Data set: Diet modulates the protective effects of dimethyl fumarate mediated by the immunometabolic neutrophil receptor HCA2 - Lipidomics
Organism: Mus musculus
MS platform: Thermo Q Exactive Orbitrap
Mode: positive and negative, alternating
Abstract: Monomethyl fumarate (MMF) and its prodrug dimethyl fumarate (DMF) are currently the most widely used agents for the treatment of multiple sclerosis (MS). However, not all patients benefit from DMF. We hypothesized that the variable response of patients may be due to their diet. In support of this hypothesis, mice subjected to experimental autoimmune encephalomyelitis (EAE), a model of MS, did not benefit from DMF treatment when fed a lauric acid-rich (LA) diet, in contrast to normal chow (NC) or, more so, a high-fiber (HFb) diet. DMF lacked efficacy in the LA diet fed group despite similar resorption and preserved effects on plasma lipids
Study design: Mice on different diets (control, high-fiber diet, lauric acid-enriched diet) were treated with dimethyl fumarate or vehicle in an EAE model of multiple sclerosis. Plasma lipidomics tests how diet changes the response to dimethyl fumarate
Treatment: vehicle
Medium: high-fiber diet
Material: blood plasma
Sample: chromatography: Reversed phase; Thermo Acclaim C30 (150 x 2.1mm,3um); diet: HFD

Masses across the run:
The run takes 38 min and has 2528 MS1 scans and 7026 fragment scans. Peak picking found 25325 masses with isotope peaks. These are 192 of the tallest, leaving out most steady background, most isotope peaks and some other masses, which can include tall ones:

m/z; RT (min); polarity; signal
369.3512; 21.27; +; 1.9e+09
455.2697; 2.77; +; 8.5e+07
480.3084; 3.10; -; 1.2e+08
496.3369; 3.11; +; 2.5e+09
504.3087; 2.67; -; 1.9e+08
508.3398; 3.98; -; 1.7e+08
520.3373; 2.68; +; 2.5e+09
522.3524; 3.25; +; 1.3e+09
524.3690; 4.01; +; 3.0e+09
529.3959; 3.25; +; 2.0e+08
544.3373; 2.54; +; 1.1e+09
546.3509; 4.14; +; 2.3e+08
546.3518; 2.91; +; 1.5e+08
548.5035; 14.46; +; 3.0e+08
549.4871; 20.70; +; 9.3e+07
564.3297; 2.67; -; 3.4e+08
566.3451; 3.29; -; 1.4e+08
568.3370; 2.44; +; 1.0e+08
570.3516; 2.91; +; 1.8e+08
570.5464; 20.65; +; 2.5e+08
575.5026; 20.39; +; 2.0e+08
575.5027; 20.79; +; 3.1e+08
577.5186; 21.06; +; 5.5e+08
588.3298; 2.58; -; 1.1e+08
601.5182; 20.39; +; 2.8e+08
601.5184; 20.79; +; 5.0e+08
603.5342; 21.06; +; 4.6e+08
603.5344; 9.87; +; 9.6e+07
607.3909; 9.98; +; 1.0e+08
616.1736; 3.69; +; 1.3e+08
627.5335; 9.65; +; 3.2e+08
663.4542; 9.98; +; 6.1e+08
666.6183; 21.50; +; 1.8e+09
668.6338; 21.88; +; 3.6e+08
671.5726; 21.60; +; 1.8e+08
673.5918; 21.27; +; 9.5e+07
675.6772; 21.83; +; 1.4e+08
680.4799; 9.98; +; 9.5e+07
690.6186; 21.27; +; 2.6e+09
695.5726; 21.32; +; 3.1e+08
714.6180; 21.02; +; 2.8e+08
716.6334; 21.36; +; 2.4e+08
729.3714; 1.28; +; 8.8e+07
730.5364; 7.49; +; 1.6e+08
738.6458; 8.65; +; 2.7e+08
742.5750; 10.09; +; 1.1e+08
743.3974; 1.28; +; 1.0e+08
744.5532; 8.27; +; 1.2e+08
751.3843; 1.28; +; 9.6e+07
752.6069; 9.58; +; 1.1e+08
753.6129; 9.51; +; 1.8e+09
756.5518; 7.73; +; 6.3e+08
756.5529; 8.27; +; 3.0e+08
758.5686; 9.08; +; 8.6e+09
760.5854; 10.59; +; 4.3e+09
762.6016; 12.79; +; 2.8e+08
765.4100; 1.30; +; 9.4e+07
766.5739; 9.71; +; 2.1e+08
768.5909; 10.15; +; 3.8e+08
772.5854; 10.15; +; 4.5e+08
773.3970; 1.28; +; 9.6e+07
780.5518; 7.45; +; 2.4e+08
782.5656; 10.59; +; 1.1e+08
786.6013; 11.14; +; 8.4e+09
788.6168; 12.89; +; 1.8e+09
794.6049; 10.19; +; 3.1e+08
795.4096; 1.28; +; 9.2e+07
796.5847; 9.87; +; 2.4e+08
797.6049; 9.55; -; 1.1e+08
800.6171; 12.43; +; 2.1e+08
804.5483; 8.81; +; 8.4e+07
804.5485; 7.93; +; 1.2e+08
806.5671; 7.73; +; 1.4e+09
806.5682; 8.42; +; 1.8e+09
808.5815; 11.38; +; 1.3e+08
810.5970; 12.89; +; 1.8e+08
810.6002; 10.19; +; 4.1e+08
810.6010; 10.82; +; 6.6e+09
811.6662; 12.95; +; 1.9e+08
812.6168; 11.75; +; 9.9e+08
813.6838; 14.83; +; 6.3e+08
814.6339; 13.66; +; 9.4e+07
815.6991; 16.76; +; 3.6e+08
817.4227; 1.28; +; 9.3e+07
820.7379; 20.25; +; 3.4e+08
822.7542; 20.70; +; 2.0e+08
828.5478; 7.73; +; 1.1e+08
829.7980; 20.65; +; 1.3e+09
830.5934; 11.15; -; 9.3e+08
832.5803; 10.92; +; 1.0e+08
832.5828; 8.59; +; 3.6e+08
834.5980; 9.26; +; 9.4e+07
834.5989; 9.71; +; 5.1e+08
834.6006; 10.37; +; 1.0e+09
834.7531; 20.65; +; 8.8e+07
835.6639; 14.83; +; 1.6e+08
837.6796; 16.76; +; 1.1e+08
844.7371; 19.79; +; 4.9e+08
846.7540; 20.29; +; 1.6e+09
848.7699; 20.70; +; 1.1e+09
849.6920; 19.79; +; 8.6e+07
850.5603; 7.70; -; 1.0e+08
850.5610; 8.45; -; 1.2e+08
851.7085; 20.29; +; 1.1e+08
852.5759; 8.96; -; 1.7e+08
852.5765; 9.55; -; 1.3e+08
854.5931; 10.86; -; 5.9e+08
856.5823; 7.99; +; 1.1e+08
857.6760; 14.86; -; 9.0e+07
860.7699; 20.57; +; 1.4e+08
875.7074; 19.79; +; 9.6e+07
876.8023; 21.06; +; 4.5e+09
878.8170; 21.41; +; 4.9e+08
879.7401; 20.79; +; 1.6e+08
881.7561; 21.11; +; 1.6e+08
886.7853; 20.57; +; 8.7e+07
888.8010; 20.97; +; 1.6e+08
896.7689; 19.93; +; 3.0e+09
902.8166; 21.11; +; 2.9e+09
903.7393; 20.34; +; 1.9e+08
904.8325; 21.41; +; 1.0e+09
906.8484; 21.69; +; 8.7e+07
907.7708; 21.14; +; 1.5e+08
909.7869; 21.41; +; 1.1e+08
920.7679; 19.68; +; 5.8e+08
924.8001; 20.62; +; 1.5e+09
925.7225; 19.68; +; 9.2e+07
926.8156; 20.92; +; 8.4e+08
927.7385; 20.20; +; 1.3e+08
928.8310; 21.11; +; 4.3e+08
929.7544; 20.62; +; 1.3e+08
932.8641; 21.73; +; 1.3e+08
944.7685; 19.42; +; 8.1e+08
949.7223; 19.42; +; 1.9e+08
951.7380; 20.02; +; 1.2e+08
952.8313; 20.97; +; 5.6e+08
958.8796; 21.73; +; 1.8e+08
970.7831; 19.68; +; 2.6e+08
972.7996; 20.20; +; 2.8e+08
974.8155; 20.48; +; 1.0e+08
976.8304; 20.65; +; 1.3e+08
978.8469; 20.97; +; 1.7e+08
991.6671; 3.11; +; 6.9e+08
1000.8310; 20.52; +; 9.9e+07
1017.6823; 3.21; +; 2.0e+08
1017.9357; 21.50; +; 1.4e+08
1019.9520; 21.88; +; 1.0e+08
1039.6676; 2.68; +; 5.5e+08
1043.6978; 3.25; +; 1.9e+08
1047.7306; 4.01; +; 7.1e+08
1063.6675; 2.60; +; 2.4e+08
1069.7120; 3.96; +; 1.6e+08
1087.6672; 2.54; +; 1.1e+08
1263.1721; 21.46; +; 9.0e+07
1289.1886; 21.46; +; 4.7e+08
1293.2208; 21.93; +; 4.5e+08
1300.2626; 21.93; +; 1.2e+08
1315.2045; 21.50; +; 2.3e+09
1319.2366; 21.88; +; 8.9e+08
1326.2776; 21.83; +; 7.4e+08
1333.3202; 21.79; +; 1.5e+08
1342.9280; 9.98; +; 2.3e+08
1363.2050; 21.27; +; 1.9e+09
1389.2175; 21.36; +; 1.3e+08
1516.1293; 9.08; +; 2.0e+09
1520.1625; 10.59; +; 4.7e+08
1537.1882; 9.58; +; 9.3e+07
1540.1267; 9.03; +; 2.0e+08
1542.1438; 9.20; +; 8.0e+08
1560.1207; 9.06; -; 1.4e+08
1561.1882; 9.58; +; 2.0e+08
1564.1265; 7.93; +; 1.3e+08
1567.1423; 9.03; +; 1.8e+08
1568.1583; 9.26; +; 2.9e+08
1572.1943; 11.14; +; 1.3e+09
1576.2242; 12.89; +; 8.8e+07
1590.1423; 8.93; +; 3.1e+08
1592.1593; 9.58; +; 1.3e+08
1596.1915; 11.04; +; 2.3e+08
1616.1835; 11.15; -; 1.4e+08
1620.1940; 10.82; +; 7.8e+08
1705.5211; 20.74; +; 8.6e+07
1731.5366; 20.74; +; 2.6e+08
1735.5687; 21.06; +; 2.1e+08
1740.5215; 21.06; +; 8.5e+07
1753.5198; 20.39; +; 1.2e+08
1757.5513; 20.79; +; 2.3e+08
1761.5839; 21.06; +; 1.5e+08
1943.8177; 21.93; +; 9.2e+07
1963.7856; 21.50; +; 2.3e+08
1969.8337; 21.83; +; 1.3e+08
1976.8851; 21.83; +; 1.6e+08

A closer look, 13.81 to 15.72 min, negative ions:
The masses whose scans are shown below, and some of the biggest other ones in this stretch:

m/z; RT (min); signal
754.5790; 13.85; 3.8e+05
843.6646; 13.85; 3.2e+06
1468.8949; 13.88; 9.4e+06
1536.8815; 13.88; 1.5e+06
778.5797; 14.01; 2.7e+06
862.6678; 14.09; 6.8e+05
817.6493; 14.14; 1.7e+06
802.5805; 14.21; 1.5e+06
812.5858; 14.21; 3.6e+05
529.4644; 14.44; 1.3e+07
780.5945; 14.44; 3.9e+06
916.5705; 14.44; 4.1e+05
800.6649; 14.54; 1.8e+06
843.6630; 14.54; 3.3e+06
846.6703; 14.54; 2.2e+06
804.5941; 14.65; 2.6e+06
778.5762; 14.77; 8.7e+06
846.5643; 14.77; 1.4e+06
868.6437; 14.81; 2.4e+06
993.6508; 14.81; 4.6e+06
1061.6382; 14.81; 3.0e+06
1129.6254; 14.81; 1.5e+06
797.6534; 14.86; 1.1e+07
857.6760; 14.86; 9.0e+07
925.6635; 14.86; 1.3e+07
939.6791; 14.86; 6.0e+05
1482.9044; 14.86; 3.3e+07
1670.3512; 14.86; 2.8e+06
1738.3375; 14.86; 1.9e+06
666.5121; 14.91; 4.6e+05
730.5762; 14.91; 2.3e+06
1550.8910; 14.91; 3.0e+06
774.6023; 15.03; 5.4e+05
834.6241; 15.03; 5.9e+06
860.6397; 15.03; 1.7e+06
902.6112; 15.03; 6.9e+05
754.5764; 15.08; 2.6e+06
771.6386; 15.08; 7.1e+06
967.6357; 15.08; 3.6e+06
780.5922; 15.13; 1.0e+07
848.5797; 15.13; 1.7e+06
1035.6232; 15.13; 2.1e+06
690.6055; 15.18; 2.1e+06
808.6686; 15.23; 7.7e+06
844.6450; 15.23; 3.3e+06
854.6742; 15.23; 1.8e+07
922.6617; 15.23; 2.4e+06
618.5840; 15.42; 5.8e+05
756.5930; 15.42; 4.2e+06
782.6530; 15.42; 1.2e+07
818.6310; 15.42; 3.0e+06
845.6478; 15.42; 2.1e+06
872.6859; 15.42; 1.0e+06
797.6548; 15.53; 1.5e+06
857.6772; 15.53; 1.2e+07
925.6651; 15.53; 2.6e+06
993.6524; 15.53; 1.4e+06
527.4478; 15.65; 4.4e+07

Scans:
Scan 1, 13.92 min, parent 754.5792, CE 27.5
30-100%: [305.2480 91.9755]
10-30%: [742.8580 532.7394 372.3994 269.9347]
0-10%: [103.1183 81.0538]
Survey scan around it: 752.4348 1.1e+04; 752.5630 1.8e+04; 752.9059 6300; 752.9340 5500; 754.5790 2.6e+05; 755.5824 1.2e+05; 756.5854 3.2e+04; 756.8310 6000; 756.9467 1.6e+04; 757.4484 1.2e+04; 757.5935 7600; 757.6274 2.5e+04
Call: C43H81NO7P-; most likely C43H82NO7P as [M-H]-. No structure assigned. A better scan would help confirm this. (p = 0.75).
Peak assignments:
  305.2480 = C20H33O2-

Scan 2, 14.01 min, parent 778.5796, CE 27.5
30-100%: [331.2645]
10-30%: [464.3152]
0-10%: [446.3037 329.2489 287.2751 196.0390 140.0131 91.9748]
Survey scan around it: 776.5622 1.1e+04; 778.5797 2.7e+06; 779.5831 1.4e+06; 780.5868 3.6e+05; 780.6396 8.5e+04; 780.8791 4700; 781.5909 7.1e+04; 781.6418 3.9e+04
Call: Lipid PE O-40:5 (C45H82NO7P, [M-H]-); chains and positions are not fixed. (p = 0.97).
Peak assignments:
  287.2751 = C21H35-
  331.2645 = C22H35O2-
  464.3152 = C23H47NO6P-

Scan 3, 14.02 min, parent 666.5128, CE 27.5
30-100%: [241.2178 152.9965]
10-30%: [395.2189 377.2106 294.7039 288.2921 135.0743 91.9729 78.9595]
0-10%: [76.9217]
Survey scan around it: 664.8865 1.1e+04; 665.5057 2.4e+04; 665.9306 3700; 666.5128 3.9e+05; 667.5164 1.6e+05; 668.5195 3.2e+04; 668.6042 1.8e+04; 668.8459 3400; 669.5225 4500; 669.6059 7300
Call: Tentative formulas, best first: C35H73NO8P- 0.26. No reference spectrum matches.

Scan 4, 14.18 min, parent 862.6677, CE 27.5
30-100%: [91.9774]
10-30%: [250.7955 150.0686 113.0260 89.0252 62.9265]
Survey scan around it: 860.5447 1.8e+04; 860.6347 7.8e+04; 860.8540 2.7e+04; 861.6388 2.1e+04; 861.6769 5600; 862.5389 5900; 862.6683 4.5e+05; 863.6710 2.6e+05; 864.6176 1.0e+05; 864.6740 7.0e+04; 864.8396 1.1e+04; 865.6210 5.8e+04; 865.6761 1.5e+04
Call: By mass alone: 113.0260 C5H5O3-, 89.0252 C3H5O3-. Formula: undetermined. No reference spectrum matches.

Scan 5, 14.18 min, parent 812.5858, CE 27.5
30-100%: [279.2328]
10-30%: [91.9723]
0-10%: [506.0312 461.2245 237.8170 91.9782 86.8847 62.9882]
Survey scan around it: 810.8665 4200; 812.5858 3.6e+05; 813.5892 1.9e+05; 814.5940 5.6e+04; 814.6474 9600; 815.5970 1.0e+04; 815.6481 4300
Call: Ion formula probably C45H83NO9P-. A better scan would help confirm this. (p = 0.70).
Peak assignments:
  279.2328 = C18H31O2-

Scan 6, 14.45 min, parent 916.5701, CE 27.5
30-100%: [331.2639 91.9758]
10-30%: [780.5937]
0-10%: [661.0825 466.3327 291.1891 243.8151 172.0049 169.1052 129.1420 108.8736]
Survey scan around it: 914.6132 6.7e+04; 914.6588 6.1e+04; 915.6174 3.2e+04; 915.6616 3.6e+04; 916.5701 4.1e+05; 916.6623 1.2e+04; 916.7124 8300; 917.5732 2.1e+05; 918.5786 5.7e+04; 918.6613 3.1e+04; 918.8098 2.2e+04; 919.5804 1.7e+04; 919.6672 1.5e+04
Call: Likely the lipid PE O-42:7 (C47H82NO7P, [M+CF3COO]-). This ion alone may not settle the call. (p = 0.81)

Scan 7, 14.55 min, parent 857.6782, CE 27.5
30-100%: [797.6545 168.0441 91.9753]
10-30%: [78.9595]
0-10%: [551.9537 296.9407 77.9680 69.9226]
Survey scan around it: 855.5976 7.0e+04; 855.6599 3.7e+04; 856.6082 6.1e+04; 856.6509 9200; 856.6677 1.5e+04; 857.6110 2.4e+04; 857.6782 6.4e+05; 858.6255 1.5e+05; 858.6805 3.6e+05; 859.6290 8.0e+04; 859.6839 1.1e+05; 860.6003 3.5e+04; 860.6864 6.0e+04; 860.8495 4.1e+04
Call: Lipid: SM 42:2;O2 (C47H93N2O6P, [M+HCOO]-).
Peak assignments:
  78.9595 = O3P-
  168.0441 = C4H11NO4P-
  797.6545 = C46H90N2O6P- (loss of C2H4O2)

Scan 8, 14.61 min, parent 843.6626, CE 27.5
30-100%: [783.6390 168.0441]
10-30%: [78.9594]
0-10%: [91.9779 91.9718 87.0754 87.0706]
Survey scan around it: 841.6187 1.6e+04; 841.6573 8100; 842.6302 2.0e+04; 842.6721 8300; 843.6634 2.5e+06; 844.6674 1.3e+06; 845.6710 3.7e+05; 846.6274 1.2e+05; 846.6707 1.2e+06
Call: Fragments are those of a sphingomyelin. Mass fits SM 41:2;O2, C46H91N2O6P, as [M+HCOO]-.
Peak assignments:
  78.9594 = O3P-
  168.0441 = C4H11NO4P-
  783.6390 = C45H88N2O6P- (loss of C2H4O2)

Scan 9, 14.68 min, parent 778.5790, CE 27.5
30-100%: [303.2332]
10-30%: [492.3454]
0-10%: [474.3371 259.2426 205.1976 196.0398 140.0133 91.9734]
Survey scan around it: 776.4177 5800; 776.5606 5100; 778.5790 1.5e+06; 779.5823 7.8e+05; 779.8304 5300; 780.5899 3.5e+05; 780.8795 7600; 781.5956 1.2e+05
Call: C45H81NO7P-; most likely C45H82NO7P as [M-H]-. No structure assigned. (p = 0.99).
Peak assignments:
  259.2426 = C19H31-
  303.2332 = C20H31O2-
  474.3371 = C25H49NO5P-
  492.3454 = C25H51NO6P-

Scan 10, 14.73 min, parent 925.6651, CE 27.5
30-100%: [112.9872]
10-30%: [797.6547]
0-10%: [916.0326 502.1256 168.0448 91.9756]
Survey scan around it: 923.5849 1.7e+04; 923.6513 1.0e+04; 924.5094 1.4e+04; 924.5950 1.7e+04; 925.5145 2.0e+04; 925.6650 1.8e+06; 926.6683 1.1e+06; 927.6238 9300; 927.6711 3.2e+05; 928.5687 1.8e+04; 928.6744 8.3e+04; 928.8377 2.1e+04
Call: Comes out with scan 7, and the two masses fit one molecule, C47H93N2O6P, as [M+HCOO]- there and [M+HCOO+HCOONa]- here. That would make the ion C49H95N2NaO10P-.

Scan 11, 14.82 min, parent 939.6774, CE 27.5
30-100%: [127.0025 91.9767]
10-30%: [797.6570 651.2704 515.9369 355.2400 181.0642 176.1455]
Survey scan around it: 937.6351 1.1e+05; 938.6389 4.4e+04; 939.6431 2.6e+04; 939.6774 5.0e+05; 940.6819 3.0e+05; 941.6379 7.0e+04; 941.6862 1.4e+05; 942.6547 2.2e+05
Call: Ion formula probably C50H97N2NaO10P-. This ion alone may not settle the call. (p = 0.72).
Peak assignments:
  127.0025 = C3H4NaO4-
  176.1455 = C12H18N-

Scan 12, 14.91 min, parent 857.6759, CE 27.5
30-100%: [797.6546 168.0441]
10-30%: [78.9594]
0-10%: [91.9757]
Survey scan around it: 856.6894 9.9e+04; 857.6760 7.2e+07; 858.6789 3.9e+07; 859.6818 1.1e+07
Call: [M+HCOO]- of SM 42:2;O2, C47H93N2O6P (rule-based lipid annotation).
Peak assignments:
  78.9594 = O3P-
  168.0441 = C4H11NO4P-
  797.6546 = C46H90N2O6P- (loss of C2H4O2)

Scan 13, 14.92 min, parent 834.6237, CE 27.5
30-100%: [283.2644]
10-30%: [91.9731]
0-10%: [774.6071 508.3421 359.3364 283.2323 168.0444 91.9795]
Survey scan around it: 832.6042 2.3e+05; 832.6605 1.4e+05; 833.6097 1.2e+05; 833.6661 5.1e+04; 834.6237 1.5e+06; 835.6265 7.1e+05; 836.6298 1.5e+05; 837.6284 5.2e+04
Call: Fragments are those of a phosphatidylcholine. Mass fits PC 18:0_18:0, C44H88NO8P, as [M+HCOO]-.
Peak assignments:
  283.2644 = C18H35O2-
  774.6071 = C43H85NO8P- (loss of C2H4O2)

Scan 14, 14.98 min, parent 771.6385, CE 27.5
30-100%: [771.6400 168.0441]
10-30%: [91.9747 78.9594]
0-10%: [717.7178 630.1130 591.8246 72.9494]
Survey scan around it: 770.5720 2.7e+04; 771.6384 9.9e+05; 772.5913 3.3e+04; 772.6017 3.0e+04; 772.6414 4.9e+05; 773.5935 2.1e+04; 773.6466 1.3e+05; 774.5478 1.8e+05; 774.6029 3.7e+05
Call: C44H88N2O6P-; most likely C44H89N2O6P as [M-H]-. No structure assigned. (p = 0.83).
Peak assignments:
  78.9594 = O3P-
  168.0441 = C4H11NO4P-
  771.6400 = C44H88N2O6P- (precursor)

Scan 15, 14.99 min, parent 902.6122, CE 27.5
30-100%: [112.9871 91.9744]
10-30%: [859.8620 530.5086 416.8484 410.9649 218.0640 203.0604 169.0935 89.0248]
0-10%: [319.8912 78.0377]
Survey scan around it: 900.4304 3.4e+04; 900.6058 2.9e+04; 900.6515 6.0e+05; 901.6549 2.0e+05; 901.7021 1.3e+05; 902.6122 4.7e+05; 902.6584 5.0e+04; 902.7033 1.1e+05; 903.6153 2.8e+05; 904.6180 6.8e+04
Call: Comes out with scan 13, and the two masses fit one molecule, C44H88NO8P, as [M+HCOO]- there and [M+HCOO+HCOONa]- here. That would make the ion C46H90NNaO12P-.
Peak assignments:
  89.0248 = C3H5O3-
  218.0640 = C6H13NNaO6-

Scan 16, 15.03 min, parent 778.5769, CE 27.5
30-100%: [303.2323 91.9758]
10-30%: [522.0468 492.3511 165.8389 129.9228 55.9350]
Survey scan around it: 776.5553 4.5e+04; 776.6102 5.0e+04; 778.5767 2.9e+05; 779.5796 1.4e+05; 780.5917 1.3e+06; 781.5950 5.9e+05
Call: Ion formula probably C43H79F3NO7-. This ion alone may not settle the call. (p = 0.64).
Peak assignments:
  492.3511 = C26H48F2NO5-

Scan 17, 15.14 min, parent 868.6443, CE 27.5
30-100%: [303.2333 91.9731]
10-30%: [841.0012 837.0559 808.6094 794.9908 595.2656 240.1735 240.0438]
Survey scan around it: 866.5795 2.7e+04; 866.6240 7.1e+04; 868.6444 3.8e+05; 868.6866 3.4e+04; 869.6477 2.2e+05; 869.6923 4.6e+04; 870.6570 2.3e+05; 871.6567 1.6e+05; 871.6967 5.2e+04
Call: Ion formula probably C49H91NO9P-. (p = 0.58).
Peak assignments:
  240.0438 = C10H11NO4P-
  240.1735 = C10H27NO3P-
  303.2333 = C20H31O2-

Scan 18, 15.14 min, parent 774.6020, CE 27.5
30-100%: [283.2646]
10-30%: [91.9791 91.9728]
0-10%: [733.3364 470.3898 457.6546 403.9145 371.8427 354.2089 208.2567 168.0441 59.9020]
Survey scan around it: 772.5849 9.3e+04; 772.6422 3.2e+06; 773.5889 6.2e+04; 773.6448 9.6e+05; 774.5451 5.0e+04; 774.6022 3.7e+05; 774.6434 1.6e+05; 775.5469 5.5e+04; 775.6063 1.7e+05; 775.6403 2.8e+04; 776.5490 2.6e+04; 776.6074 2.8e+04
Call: Ion formula probably C43H85NO8P-. This ion alone may not settle the call. (p = 0.68).
Peak assignments:
  168.0441 = C4H11NO4P-
  283.2646 = C18H35O2-

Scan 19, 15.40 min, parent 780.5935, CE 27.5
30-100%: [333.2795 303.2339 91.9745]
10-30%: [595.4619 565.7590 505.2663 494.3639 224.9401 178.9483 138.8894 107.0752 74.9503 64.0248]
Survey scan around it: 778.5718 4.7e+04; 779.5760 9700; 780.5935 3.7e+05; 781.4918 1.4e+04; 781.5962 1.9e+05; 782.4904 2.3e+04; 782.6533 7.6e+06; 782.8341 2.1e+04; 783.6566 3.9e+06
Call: Ion formula C45H83NO7P-; adduct and structure open. A better scan would help confirm this.

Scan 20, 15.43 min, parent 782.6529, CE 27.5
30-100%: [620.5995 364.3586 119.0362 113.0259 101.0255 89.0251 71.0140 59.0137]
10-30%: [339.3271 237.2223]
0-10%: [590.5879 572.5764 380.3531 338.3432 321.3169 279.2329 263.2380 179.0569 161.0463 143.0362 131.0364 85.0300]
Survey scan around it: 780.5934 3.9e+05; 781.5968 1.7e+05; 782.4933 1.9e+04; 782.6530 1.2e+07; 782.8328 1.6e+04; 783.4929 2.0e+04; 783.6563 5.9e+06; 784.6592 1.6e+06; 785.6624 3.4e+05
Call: Lipid HexCer 40:1;O2 (C46H89NO8, [M-H]-); chains and positions are not fixed. (p = 0.96).
Peak assignments:
  59.0137 = C2H3O2-
  71.0140 = C3H3O2-
  85.0300 = C4H5O2-
  89.0251 = C3H5O3-
  101.0255 = C4H5O3-
  113.0259 = C5H5O3-
  119.0362 = C4H7O4-
  131.0364 = C5H7O4-
  143.0362 = C6H7O4-
  161.0463 = C6H9O5-
  179.0569 = C6H11O6-
  237.2223 = C16H29O-
  263.2380 = C18H31O-
  279.2329 = C18H31O2-
  321.3169 = C22H41O-
  338.3432 = C22H44NO-
  339.3271 = C22H43O2-
  364.3586 = C24H46NO-
  380.3531 = C24H46NO2-
  572.5764 = C39H74NO-
  590.5879 = C39H76NO2-
  620.5995 = C40H78NO3-

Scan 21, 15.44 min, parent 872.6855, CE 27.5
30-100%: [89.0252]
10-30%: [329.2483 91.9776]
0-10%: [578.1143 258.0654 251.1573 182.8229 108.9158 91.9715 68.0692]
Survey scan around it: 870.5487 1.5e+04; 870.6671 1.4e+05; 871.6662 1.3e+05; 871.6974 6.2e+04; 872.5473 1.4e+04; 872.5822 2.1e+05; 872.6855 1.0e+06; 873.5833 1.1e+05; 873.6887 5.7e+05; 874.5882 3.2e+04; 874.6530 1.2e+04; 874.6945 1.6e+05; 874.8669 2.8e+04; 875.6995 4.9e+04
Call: Ion formula probably C49H94NO11-. This ion alone may not settle the call. (p = 0.73).
Peak assignments:
  89.0252 = C3H5O3-
  329.2483 = C22H33O2-

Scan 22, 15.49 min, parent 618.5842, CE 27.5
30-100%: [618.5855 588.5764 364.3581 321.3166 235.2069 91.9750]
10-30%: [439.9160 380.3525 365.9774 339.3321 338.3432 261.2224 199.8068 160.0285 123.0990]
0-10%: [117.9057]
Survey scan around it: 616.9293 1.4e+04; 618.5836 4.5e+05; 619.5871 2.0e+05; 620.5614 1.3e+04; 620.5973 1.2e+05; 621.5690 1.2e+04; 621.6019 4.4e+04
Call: A weak lead: Cer 40:2;O2, C40H77NO3, [M-H]-. (p = 0.67).
Peak assignments:
  235.2069 = C16H27O-
  261.2224 = C18H29O-
  321.3166 = C22H41O-
  338.3432 = C22H44NO-
  364.3581 = C24H46NO-
  380.3525 = C24H46NO2-
  588.5764 = C39H74NO2- (loss of CH2O)
  618.5855 = C40H76NO3- (precursor)

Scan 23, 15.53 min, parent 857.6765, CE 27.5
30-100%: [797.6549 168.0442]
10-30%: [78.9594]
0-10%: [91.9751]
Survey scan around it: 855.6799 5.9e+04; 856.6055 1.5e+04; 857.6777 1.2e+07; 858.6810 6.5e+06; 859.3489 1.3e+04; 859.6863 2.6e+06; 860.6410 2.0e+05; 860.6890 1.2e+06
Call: SM 42:2;O2, C47H93N2O6P, [M+HCOO]-; sphingomyelin by its class-specific fragments.
Peak assignments:
  78.9594 = O3P-
  168.0442 = C4H11NO4P-
  797.6549 = C46H90N2O6P- (loss of C2H4O2)

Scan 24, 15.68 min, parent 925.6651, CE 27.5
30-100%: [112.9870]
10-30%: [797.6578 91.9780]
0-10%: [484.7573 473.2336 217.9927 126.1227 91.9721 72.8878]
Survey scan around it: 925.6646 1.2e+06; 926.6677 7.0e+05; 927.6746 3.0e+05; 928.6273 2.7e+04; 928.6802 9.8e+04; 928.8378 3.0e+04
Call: Appears at about the same time as scan 23, and together they fit one molecule, C47H93N2O6P, as [M+HCOO]- there and [M+HCOO+HCOONa]- here. That would make the ion C49H95N2NaO10P-.
Peak assignments:
  112.9870 = C2H2NaO4-

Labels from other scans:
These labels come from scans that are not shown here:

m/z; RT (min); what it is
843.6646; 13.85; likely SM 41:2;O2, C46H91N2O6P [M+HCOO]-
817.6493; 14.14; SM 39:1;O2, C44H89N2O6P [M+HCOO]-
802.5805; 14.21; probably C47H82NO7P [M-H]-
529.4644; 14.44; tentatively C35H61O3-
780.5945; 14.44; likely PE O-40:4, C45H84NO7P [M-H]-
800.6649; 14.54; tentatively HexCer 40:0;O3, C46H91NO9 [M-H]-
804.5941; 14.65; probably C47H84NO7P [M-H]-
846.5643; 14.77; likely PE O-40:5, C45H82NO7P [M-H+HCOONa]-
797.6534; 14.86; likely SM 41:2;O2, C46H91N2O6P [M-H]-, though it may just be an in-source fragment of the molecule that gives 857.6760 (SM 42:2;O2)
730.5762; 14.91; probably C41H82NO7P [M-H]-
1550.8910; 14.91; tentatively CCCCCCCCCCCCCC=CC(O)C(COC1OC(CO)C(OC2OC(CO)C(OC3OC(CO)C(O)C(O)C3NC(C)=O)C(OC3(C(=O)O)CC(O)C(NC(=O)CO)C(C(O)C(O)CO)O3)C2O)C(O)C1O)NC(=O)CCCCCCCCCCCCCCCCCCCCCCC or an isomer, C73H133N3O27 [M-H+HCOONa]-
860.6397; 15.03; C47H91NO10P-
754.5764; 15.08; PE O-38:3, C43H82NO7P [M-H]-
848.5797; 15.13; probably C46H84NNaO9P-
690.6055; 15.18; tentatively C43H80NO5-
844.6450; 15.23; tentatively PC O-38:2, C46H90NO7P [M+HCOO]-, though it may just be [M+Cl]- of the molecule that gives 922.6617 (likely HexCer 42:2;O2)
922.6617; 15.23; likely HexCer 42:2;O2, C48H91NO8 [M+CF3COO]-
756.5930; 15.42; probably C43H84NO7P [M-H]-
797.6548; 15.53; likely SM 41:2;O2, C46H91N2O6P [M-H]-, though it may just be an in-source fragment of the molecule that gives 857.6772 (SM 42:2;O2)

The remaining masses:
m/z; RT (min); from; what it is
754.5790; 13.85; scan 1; probably C43H82NO7P [M-H]-
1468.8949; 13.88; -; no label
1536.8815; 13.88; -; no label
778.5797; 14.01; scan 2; PE O-40:5, C45H82NO7P [M-H]-
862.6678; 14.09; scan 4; no label
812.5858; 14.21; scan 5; tentatively C45H83NO9P-
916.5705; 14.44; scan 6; likely PE O-42:7, C47H82NO7P [M+CF3COO]-
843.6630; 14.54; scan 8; SM 41:2;O2, C46H91N2O6P [M+HCOO]-
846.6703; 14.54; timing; probably [M+HCOO]- of the molecule that gives 800.6649 (tentatively HexCer 40:0;O3)
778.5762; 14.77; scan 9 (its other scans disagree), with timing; probably [M-H]- of the molecule that gives 846.5643 (likely PE O-40:5)
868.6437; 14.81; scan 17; tentatively C49H91NO9P-
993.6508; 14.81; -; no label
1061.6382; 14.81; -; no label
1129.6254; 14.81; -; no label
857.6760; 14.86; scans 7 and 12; SM 42:2;O2, C47H93N2O6P [M+HCOO]-
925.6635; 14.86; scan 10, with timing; probably [M+HCOO+HCOONa]- of the molecule that gives 857.6760 (SM 42:2;O2)
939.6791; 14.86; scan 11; tentatively C50H97N2NaO10P-
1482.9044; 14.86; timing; probably [M-H]- of the molecule that gives 1550.8910 (C73H133N3O27)
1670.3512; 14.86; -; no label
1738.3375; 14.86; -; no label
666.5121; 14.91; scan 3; no label
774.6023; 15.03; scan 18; tentatively C43H85NO8P-
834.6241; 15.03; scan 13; PC 18:0_18:0, C44H88NO8P [M+HCOO]-
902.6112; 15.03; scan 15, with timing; probably [M+HCOO+HCOONa]- of the molecule that gives 834.6241 (PC 18:0_18:0)
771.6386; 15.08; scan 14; probably C44H89N2O6P [M-H]-
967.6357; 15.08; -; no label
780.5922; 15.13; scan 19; probably C45H83NO7P-
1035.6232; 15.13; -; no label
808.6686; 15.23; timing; probably [M-H]- of the molecule that gives 922.6617 (likely HexCer 42:2;O2)
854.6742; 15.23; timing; probably [M+HCOO]- of the molecule that gives 922.6617 (likely HexCer 42:2;O2)
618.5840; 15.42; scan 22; tentatively Cer 40:2;O2, C40H77NO3 [M-H]-
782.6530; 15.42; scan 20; HexCer 40:1;O2, C46H89NO8 [M-H]-
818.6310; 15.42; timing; probably [M+Cl]- of the molecule that gives 782.6530 (HexCer 40:1;O2)
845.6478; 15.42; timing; probably [M+NO3]- of the molecule that gives 782.6530 (HexCer 40:1;O2)
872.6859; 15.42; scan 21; tentatively C49H94NO11-
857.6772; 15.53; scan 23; SM 42:2;O2, C47H93N2O6P [M+HCOO]-
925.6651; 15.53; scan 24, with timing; probably [M+HCOO+HCOONa]- of the molecule that gives 857.6772 (SM 42:2;O2)
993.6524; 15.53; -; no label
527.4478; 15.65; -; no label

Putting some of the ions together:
- At 14.54 min, 2 masses probably come from one molecule, tentatively HexCer 40:0;O3 (C46H91NO9): 800.6649 [M-H]- and 846.6703 [M+HCOO]-.
- At 14.77 min, 2 masses probably come from one molecule, likely PE O-40:5 (C45H82NO7P): 846.5643 [M-H+HCOONa]- and 778.5762 [M-H]-.
- At 14.86 min, 2 masses probably come from one molecule, SM 42:2;O2 (C47H93N2O6P): 857.6760 [M+HCOO]- and 925.6635 [M+HCOO+HCOONa]-.
- At 14.91 min, 2 masses probably come from one molecule, tentatively CCCCCCCCCCCCCC=CC(O)C(COC1OC(CO)C(OC2OC(CO)C(OC3OC(CO)C(O)C(O)C3NC(C)=O)C(OC3(C(=O)O)CC(O)C(NC(=O)CO)C(C(O)C(O)CO)O3)C2O)C(O)C1O)NC(=O)CCCCCCCCCCCCCCCCCCCCCCC or an isomer (C73H133N3O27): 1550.8910 [M-H+HCOONa]- and 1482.9044 [M-H]-.
- At 15.03 min, 2 masses probably come from one molecule, PC 18:0_18:0 (C44H88NO8P): 834.6241 [M+HCOO]- and 902.6112 [M+HCOO+HCOONa]-.
- At 15.23 min, 3 masses probably come from one molecule, likely HexCer 42:2;O2 (C48H91NO8): 922.6617 [M+CF3COO]-, 808.6686 [M-H]- and 854.6742 [M+HCOO]-.
- At 15.42 min, 3 masses probably come from one molecule, HexCer 40:1;O2 (C46H89NO8): 782.6530 [M-H]-, 818.6310 [M+Cl]- and 845.6478 [M+NO3]-.
- At 15.53 min, 2 masses probably come from one molecule, SM 42:2;O2 (C47H93N2O6P): 857.6772 [M+HCOO]- and 925.6651 [M+HCOO+HCOONa]-.